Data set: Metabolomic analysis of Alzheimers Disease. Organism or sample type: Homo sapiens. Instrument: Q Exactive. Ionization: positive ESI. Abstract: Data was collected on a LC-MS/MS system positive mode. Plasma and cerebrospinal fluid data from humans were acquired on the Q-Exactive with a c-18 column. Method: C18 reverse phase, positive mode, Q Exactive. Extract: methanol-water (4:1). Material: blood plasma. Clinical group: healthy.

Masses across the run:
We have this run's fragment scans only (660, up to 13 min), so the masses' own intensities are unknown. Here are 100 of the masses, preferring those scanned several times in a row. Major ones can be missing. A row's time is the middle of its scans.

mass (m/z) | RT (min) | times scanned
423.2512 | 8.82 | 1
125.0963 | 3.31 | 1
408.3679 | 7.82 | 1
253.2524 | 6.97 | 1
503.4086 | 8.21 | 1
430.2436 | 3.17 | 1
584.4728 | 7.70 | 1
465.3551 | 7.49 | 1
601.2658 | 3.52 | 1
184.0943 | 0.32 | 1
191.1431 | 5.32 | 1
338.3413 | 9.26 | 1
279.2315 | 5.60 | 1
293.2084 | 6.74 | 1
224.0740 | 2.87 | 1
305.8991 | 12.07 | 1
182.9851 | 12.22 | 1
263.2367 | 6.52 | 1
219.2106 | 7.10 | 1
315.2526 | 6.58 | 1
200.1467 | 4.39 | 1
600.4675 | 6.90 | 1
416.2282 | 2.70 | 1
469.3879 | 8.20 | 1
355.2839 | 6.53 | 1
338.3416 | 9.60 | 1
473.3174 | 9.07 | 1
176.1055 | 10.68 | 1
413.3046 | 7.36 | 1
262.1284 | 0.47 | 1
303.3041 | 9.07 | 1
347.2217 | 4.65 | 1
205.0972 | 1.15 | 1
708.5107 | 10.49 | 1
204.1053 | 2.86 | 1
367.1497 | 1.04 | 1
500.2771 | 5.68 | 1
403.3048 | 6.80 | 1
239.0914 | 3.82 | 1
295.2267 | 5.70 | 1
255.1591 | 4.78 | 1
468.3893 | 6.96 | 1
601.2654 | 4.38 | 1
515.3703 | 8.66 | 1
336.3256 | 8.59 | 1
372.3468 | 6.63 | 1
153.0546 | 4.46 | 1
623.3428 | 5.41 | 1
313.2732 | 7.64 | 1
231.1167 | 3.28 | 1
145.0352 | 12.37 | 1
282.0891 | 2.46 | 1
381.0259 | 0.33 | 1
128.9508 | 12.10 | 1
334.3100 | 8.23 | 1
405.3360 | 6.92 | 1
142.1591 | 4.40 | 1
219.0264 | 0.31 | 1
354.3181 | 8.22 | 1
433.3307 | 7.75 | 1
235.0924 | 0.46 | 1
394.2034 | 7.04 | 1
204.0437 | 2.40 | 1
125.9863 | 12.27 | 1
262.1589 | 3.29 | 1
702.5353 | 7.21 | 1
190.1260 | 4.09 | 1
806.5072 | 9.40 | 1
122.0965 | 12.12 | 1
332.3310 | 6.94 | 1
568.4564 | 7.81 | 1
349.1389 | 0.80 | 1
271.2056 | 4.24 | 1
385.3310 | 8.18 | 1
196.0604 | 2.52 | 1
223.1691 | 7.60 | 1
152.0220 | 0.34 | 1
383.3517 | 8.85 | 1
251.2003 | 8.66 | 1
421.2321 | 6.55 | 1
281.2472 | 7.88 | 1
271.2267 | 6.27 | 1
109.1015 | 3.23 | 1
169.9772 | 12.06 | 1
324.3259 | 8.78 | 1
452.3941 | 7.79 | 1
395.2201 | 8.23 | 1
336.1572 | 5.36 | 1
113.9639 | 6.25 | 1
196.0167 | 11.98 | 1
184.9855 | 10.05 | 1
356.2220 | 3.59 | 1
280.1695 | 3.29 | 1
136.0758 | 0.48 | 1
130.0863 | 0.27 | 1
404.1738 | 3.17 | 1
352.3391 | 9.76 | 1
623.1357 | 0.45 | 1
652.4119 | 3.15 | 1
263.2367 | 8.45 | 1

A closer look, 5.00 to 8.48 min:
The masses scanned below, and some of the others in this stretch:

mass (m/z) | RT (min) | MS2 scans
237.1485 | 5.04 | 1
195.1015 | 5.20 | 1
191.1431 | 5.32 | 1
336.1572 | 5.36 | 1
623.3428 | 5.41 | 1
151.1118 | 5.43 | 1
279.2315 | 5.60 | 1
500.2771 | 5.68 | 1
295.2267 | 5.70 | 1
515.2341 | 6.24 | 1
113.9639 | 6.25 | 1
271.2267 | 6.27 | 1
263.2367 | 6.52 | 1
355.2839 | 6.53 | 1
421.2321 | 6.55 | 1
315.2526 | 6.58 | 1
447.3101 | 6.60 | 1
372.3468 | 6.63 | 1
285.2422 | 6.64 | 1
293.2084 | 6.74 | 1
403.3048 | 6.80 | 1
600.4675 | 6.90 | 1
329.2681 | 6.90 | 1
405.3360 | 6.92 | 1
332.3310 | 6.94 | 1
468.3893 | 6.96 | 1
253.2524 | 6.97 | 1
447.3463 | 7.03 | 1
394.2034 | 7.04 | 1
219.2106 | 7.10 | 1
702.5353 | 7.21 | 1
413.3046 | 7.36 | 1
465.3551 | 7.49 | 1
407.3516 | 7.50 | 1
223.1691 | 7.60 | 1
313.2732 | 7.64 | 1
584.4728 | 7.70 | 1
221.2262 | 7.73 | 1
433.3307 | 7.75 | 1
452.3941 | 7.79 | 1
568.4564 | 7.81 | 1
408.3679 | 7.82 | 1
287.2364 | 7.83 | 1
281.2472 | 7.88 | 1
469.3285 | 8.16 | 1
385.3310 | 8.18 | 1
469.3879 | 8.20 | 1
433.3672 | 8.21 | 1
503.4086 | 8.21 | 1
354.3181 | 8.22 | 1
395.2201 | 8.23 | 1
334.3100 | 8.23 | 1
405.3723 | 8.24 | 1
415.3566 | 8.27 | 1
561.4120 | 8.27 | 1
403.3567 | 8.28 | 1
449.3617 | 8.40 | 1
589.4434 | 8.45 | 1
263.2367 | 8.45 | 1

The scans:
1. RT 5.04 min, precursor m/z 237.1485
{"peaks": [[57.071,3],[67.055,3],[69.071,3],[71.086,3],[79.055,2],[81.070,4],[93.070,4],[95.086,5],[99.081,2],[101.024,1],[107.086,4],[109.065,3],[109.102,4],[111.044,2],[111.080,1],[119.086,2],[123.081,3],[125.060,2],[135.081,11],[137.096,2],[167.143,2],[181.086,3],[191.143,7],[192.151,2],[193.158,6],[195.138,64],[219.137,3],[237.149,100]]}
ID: Composition C14H21O3+; not identified further.
Peaks: 237.149 precursor; 195.138 C12H19O2+; 193.158 C13H21O+; 191.143 C13H19O+; 135.081 C9H11O+; 123.081 C8H11O+; 109.102 C8H13+; 109.065 C7H9O+; 107.086 C8H11+; 95.086 C7H11+; 93.070 C7H9+; 81.070 C6H9+; 71.086 C5H11+; 69.071 C5H9+; 67.055 C5H7+; 57.071 C4H9+

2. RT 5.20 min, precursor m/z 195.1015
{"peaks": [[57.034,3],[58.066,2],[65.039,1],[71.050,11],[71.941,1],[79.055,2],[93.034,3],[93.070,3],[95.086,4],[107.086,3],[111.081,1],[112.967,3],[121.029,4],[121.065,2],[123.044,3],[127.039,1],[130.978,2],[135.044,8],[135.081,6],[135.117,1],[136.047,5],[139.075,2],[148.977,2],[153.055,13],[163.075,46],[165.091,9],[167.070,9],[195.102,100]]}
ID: Composition C11H15O3+; not identified further.
Peaks: 195.102 precursor; 167.070 C9H11O3+; 165.091 C10H13O2+; 163.075 C10H11O2+; 153.055 C8H9O3+; 135.081 C9H11O+; 135.044 C8H7O2+; 123.044 C7H7O2+; 121.029 C7H5O2+; 107.086 C8H11+; 95.086 C7H11+; 93.070 C7H9+; 93.034 C6H5O+; 71.050 C4H7O+; 57.034 C3H5O+

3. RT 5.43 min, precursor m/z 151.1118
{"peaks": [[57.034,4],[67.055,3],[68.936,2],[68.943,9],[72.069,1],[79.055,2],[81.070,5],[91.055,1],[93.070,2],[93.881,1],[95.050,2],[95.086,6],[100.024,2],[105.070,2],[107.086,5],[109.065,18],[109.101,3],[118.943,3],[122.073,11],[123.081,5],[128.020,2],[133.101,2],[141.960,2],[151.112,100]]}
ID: Composition C10H15O+; not identified further.
Peaks: 151.112 precursor; 133.101 C10H13+; 123.081 C8H11O+; 122.073 C8H10O+•; 109.101 C8H13+; 109.065 C7H9O+; 107.086 C8H11+; 105.070 C8H9+; 95.086 C7H11+; 95.050 C6H7O+; 93.070 C7H9+; 91.055 C7H7+; 81.070 C6H9+; 79.055 C6H7+; 67.055 C5H7+; 57.034 C3H5O+

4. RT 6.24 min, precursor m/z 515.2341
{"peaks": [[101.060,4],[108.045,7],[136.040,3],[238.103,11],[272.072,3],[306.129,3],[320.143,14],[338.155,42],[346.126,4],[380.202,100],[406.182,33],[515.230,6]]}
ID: C31H32FN2O4+; most likely C31H31FN2O4 as [M+H]+. No structure assigned.
Peaks: 515.230 precursor; 346.126 C22H17FNO2+; 320.143 C24H18N+; 238.103 C16H13FN+; 101.060 C5H9O2+
Structure candidates for C31H31FN2O4 [M+H]+, most likely first: 16% CC(C)c1c(C(=O)Nc2ccc(O)cc2)c(-c2ccccc2)c(-c2ccc(F)cc2)n1CCCCC(=O)O (in silico); 84% something else

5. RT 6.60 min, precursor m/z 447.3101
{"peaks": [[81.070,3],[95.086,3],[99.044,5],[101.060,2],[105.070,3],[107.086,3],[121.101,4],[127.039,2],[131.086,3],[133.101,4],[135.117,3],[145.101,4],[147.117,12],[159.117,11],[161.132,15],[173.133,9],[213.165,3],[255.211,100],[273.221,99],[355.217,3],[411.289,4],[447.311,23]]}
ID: Composition C27H43O5+; not identified further. Likely class: Steroids and steroid derivatives.
Peaks: 447.311 precursor; 411.289 C27H39O3+; 273.221 C19H29O+; 255.211 C19H27+; 173.133 C13H17+; 161.132 C12H17+; 159.117 C12H15+; 147.117 C11H15+; 145.101 C11H13+; 133.101 C10H13+; 99.044 C5H7O2+

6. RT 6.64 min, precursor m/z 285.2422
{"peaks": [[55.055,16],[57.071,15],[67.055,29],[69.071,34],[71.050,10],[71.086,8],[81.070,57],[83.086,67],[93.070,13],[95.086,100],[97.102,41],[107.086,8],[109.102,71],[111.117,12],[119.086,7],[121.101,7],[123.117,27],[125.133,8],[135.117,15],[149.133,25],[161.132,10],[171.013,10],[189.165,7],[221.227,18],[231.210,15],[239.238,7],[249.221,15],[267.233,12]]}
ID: Level 3: related to the [M+H-H2O]+ ion of 8-hydroxy-8-(3-octyloxiran-2-yl)octanoic acid, CCCCCCCCC1OC1C(O)CCCCCCC(=O)O, with -C (-12.0000 Da). That gives C17H33O3+. The link is tentative.
Peaks: 267.233 C17H31O2+; 249.221 C17H29O+; 239.238 C16H31O+; 221.227 C16H29+; 149.133 C11H17+; 135.117 C10H15+; 125.133 C9H17+; 123.117 C9H15+; 121.101 C9H13+; 119.086 C9H11+; 111.117 C8H15+; 109.102 C8H13+; 107.086 C8H11+; 97.102 C7H13+; 95.086 C7H11+; 93.070 C7H9+; 83.086 C6H11+; 81.070 C6H9+; 71.086 C5H11+; 69.071 C5H9+; 67.055 C5H7+; 57.071 C4H9+; 55.055 C4H7+

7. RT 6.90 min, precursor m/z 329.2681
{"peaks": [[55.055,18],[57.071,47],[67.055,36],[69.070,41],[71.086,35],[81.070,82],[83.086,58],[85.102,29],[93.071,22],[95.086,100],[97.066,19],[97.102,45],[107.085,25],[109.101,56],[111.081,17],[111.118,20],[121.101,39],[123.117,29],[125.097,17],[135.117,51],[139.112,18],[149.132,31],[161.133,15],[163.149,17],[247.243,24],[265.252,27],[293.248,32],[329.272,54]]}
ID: Tentative: MG 16:1 (C19H36O4, [M+H]+). Class: monoacylglycerol.
Peaks: 329.272 precursor; 163.149 C12H19+; 161.133 C12H17+; 149.132 C11H17+; 139.112 C9H15O+; 135.117 C10H15+; 125.097 C8H13O+; 123.117 C9H15+; 121.101 C9H13+; 111.118 C8H15+; 111.081 C7H11O+; 109.101 C8H13+; 107.085 C8H11+; 97.102 C7H13+; 97.066 C6H9O+; 95.086 C7H11+; 93.071 C7H9+; 85.102 C6H13+; 83.086 C6H11+; 81.070 C6H9+; 71.086 C5H11+; 69.070 C5H9+; 67.055 C5H7+; 57.071 C4H9+; 55.055 C4H7+

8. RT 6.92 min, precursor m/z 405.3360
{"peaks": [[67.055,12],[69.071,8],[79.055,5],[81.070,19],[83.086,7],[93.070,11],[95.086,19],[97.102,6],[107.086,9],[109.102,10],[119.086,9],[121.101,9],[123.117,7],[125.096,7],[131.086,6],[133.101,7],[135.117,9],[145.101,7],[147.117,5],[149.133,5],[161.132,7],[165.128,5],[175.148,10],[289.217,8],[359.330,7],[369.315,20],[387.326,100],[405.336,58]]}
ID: Composition C26H45O3+; not identified further.
Peaks: 405.336 precursor; 387.326 C26H43O2+; 369.315 C26H41O+; 289.217 C19H29O2+; 175.148 C13H19+; 165.128 C11H17O+; 161.132 C12H17+; 149.133 C11H17+; 147.117 C11H15+; 145.101 C11H13+; 135.117 C10H15+; 133.101 C10H13+; 131.086 C10H11+; 125.096 C8H13O+; 123.117 C9H15+; 121.101 C9H13+; 119.086 C9H11+; 109.102 C8H13+; 107.086 C8H11+; 97.102 C7H13+; 95.086 C7H11+; 93.070 C7H9+; 83.086 C6H11+; 81.070 C6H9+; 79.055 C6H7+; 69.071 C5H9+; 67.055 C5H7+

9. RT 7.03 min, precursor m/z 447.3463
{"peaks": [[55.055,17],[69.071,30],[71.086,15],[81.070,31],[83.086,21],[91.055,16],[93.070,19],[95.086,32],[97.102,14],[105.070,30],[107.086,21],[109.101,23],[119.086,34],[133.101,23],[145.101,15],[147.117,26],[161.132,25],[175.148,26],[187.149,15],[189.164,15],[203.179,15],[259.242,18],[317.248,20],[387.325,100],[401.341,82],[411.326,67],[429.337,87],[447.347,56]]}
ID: Composition C28H47O4+; not identified further.
Peaks: 447.347 precursor; 429.337 C28H45O3+; 411.326 C28H43O2+; 387.325 C26H43O2+; 317.248 C21H33O2+; 259.242 C19H31+; 189.164 C14H21+; 187.149 C14H19+; 175.148 C13H19+; 161.132 C12H17+; 147.117 C11H15+; 145.101 C11H13+; 133.101 C10H13+; 119.086 C9H11+; 109.101 C8H13+; 107.086 C8H11+; 105.070 C8H9+; 97.102 C7H13+; 95.086 C7H11+; 93.070 C7H9+; 91.055 C7H7+; 83.086 C6H11+; 81.070 C6H9+; 71.086 C5H11+; 69.071 C5H9+; 55.055 C4H7+

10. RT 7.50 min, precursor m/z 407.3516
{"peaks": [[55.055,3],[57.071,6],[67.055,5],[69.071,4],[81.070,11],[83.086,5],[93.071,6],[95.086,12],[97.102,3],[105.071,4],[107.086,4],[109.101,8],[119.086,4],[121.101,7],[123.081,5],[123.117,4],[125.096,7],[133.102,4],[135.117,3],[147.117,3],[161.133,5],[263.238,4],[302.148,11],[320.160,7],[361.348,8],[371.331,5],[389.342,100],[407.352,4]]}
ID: Composition C26H47O3+; not identified further.
Peaks: 407.352 precursor; 389.342 C26H45O2+; 371.331 C26H43O+; 361.348 C25H45O+; 263.238 C18H31O+; 161.133 C12H17+; 133.102 C10H13+; 125.096 C8H13O+; 123.117 C9H15+; 123.081 C8H11O+; 121.101 C9H13+; 119.086 C9H11+; 109.101 C8H13+; 107.086 C8H11+; 105.071 C8H9+; 95.086 C7H11+; 93.071 C7H9+; 83.086 C6H11+; 81.070 C6H9+; 67.055 C5H7+; 57.071 C4H9+

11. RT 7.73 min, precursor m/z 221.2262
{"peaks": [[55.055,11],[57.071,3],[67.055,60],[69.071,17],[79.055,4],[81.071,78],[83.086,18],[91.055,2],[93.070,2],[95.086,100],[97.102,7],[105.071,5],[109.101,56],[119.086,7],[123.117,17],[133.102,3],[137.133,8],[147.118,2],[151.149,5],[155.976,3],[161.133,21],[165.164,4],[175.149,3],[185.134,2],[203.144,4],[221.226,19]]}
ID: Composition C16H29+; not identified further.
Peaks: 221.226 precursor; 151.149 C11H19+; 137.133 C10H17+; 123.117 C9H15+; 109.101 C8H13+; 97.102 C7H13+; 95.086 C7H11+; 83.086 C6H11+; 81.071 C6H9+; 79.055 C6H7+; 69.071 C5H9+; 67.055 C5H7+; 55.055 C4H7+

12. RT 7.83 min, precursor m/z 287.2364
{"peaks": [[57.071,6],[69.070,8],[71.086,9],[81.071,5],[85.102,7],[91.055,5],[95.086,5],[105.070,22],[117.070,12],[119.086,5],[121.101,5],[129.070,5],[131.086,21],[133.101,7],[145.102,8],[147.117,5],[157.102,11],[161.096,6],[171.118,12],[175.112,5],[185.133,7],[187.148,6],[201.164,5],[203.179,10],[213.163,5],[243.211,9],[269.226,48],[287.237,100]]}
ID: Composition C20H31O+; not identified further.
Peaks: 287.237 precursor; 269.226 C20H29+; 243.211 C18H27+; 213.163 C16H21+; 203.179 C15H23+; 201.164 C15H21+; 187.148 C14H19+; 185.133 C14H17+; 175.112 C12H15O+; 171.118 C13H15+; 161.096 C11H13O+; 157.102 C12H13+; 147.117 C11H15+; 145.102 C11H13+; 133.101 C10H13+; 131.086 C10H11+; 129.070 C10H9+; 121.101 C9H13+; 119.086 C9H11+; 117.070 C9H9+; 105.070 C8H9+; 95.086 C7H11+; 91.055 C7H7+; 85.102 C6H13+; 81.071 C6H9+; 71.086 C5H11+; 69.070 C5H9+; 57.071 C4H9+

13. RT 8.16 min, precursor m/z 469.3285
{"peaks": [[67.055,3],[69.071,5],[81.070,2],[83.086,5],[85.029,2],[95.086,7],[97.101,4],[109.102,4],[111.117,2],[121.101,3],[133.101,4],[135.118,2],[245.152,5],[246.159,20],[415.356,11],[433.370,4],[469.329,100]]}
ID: Composition C28H46NaO4+; not identified further. This ion alone may not settle the call.
Peaks: 469.329 precursor; 245.152 C14H22NaO2+; 135.118 C10H15+; 133.101 C10H13+; 121.101 C9H13+; 111.117 C8H15+; 109.102 C8H13+; 97.101 C7H13+; 95.086 C7H11+; 85.029 C4H5O2+; 83.086 C6H11+; 81.070 C6H9+; 69.071 C5H9+; 67.055 C5H7+

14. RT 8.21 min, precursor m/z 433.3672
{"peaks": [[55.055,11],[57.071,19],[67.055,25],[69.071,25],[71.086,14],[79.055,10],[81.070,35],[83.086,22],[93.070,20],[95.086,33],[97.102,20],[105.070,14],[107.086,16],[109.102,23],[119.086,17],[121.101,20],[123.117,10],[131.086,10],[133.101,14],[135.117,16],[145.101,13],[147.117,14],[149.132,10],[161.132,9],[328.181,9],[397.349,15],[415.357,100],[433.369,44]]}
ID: Composition C28H49O3+; not identified further.
Peaks: 433.369 precursor; 415.357 C28H47O2+; 397.349 C28H45O+; 161.132 C12H17+; 149.132 C11H17+; 147.117 C11H15+; 145.101 C11H13+; 135.117 C10H15+; 133.101 C10H13+; 131.086 C10H11+; 123.117 C9H15+; 121.101 C9H13+; 119.086 C9H11+; 109.102 C8H13+; 107.086 C8H11+; 105.070 C8H9+; 97.102 C7H13+; 95.086 C7H11+; 93.070 C7H9+; 83.086 C6H11+; 81.070 C6H9+; 79.055 C6H7+; 71.086 C5H11+; 69.071 C5H9+; 67.055 C5H7+; 57.071 C4H9+; 55.055 C4H7+

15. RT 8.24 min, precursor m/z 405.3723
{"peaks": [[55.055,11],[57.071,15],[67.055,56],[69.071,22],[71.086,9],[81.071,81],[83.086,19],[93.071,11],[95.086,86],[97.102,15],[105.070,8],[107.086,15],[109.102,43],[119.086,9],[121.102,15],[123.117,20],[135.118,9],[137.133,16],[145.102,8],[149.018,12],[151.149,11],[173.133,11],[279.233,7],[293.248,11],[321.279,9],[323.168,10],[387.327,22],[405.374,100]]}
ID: C27H49O2+; most likely C27H48O2 as [M+H]+. No structure assigned. Likely class: Fatty Acyls.
Peaks: 405.374 precursor; 321.279 C21H37O2+; 293.248 C19H33O2+; 279.233 C18H31O2+; 173.133 C13H17+; 151.149 C11H19+; 145.102 C11H13+; 137.133 C10H17+; 135.118 C10H15+; 123.117 C9H15+; 121.102 C9H13+; 119.086 C9H11+; 109.102 C8H13+; 107.086 C8H11+; 105.070 C8H9+; 97.102 C7H13+; 95.086 C7H11+; 93.071 C7H9+; 83.086 C6H11+; 81.071 C6H9+; 71.086 C5H11+; 69.071 C5H9+; 67.055 C5H7+; 57.071 C4H9+; 55.055 C4H7+

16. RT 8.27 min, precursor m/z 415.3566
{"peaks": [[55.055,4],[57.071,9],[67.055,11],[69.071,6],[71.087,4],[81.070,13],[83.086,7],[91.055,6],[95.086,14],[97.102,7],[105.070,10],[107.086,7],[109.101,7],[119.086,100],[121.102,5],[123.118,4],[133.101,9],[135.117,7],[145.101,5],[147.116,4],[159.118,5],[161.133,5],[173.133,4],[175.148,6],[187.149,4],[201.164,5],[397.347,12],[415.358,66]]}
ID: Composition C28H47O2+; not identified further. Likely class: Steroids and steroid derivatives.
Peaks: 415.358 precursor; 397.347 C28H45O+; 201.164 C15H21+; 187.149 C14H19+; 175.148 C13H19+; 173.133 C13H17+; 161.133 C12H17+; 159.118 C12H15+; 145.101 C11H13+; 135.117 C10H15+; 133.101 C10H13+; 121.102 C9H13+; 119.086 C9H11+; 109.101 C8H13+; 107.086 C8H11+; 105.070 C8H9+; 97.102 C7H13+; 95.086 C7H11+; 91.055 C7H7+; 83.086 C6H11+; 81.070 C6H9+; 71.087 C5H11+; 69.071 C5H9+; 67.055 C5H7+; 57.071 C4H9+

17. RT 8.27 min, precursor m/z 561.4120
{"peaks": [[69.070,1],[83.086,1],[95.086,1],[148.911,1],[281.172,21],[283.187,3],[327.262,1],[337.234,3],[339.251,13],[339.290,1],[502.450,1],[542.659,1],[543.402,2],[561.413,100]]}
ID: Candidate ion formulas, none certain: C29H57N2O8+, score 0.27. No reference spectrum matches.

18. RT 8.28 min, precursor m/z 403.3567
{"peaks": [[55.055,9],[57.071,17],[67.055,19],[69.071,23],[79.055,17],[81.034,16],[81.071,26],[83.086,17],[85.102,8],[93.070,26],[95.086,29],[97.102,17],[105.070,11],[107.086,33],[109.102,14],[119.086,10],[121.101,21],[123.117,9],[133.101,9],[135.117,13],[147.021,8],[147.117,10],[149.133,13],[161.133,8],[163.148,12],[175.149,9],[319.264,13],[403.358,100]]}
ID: Composition C27H47O2+; not identified further.
Peaks: 403.358 precursor; 319.264 C21H35O2+; 175.149 C13H19+; 163.148 C12H19+; 161.133 C12H17+; 149.133 C11H17+; 147.117 C11H15+; 135.117 C10H15+; 133.101 C10H13+; 123.117 C9H15+; 121.101 C9H13+; 119.086 C9H11+; 109.102 C8H13+; 107.086 C8H11+; 105.070 C8H9+; 97.102 C7H13+; 95.086 C7H11+; 93.070 C7H9+; 85.102 C6H13+; 83.086 C6H11+; 81.071 C6H9+; 81.034 C5H5O+; 79.055 C6H7+; 69.071 C5H9+; 67.055 C5H7+; 57.071 C4H9+; 55.055 C4H7+

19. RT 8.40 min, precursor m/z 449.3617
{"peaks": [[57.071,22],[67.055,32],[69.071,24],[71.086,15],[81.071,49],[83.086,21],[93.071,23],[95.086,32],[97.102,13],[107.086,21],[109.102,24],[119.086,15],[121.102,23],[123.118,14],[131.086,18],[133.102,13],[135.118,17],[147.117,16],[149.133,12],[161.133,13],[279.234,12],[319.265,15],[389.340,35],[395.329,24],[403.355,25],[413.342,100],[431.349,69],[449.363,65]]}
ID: Composition C28H49O4+; not identified further.
Peaks: 449.363 precursor; 413.342 C28H45O2+; 319.265 C21H35O2+; 161.133 C12H17+; 149.133 C11H17+; 147.117 C11H15+; 135.118 C10H15+; 133.102 C10H13+; 131.086 C10H11+; 123.118 C9H15+; 121.102 C9H13+; 119.086 C9H11+; 109.102 C8H13+; 107.086 C8H11+; 97.102 C7H13+; 95.086 C7H11+; 93.071 C7H9+; 83.086 C6H11+; 81.071 C6H9+; 71.086 C5H11+; 69.071 C5H9+; 67.055 C5H7+; 57.071 C4H9+

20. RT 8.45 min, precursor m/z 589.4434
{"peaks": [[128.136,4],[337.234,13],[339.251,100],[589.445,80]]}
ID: Composition C34H62NaO6+; not identified further. Likely class: Glycerolipids.
Peaks: 589.445 precursor; 339.251 C18H36NaO4+

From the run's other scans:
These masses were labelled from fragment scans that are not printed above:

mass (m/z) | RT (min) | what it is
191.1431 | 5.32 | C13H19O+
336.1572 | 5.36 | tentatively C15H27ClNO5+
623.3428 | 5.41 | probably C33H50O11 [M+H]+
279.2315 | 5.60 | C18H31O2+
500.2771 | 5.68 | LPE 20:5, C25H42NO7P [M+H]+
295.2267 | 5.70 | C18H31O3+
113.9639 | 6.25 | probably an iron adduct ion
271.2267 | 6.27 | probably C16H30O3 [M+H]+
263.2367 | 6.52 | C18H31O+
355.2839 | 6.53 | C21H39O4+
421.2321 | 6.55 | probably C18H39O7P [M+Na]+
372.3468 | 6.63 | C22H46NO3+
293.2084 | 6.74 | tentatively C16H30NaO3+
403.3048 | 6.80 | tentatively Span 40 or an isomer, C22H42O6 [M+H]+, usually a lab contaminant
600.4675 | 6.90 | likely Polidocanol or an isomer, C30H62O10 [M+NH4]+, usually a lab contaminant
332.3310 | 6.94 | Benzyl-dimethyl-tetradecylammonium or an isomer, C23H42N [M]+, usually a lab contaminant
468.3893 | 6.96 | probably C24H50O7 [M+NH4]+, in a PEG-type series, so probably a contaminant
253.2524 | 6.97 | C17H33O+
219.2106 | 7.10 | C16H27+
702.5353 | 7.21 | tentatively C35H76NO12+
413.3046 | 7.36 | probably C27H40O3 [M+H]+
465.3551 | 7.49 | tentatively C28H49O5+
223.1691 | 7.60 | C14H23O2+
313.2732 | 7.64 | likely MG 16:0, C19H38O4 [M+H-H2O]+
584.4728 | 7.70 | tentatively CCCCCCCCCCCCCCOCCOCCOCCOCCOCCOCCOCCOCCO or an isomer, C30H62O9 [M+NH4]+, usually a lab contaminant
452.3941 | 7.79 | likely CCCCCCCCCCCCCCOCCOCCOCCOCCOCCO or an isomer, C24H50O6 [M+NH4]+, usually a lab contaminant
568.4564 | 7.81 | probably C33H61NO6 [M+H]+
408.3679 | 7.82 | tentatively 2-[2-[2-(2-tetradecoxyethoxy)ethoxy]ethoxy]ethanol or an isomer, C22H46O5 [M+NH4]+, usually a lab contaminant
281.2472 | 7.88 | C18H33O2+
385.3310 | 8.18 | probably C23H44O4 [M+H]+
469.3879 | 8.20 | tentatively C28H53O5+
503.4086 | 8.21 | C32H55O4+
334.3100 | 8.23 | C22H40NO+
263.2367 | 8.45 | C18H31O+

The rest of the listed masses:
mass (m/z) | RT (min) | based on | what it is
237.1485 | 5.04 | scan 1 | C14H21O3+
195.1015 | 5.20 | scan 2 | C11H15O3+
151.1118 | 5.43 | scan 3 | C10H15O+
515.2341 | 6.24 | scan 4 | probably C31H31FN2O4 [M+H]+
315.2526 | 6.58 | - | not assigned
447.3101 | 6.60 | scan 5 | C27H43O5+
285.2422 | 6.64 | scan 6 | C17H33O3+
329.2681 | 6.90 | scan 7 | tentatively MG 16:1 or an isomer, C19H36O4 [M+H]+
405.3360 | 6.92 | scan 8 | C26H45O3+
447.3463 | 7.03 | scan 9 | C28H47O4+
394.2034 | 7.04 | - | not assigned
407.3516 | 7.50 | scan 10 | C26H47O3+
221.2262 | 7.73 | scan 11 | C16H29+
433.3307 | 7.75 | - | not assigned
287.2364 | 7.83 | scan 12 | C20H31O+
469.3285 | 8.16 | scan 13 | probably C28H46NaO4+
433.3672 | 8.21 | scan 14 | C28H49O3+
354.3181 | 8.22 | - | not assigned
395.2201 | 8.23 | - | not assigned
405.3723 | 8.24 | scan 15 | probably C27H48O2 [M+H]+
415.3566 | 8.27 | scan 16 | C28H47O2+
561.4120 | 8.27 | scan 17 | not assigned
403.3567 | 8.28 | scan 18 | C27H47O2+
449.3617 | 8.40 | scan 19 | C28H49O4+
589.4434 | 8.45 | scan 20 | C34H62NaO6+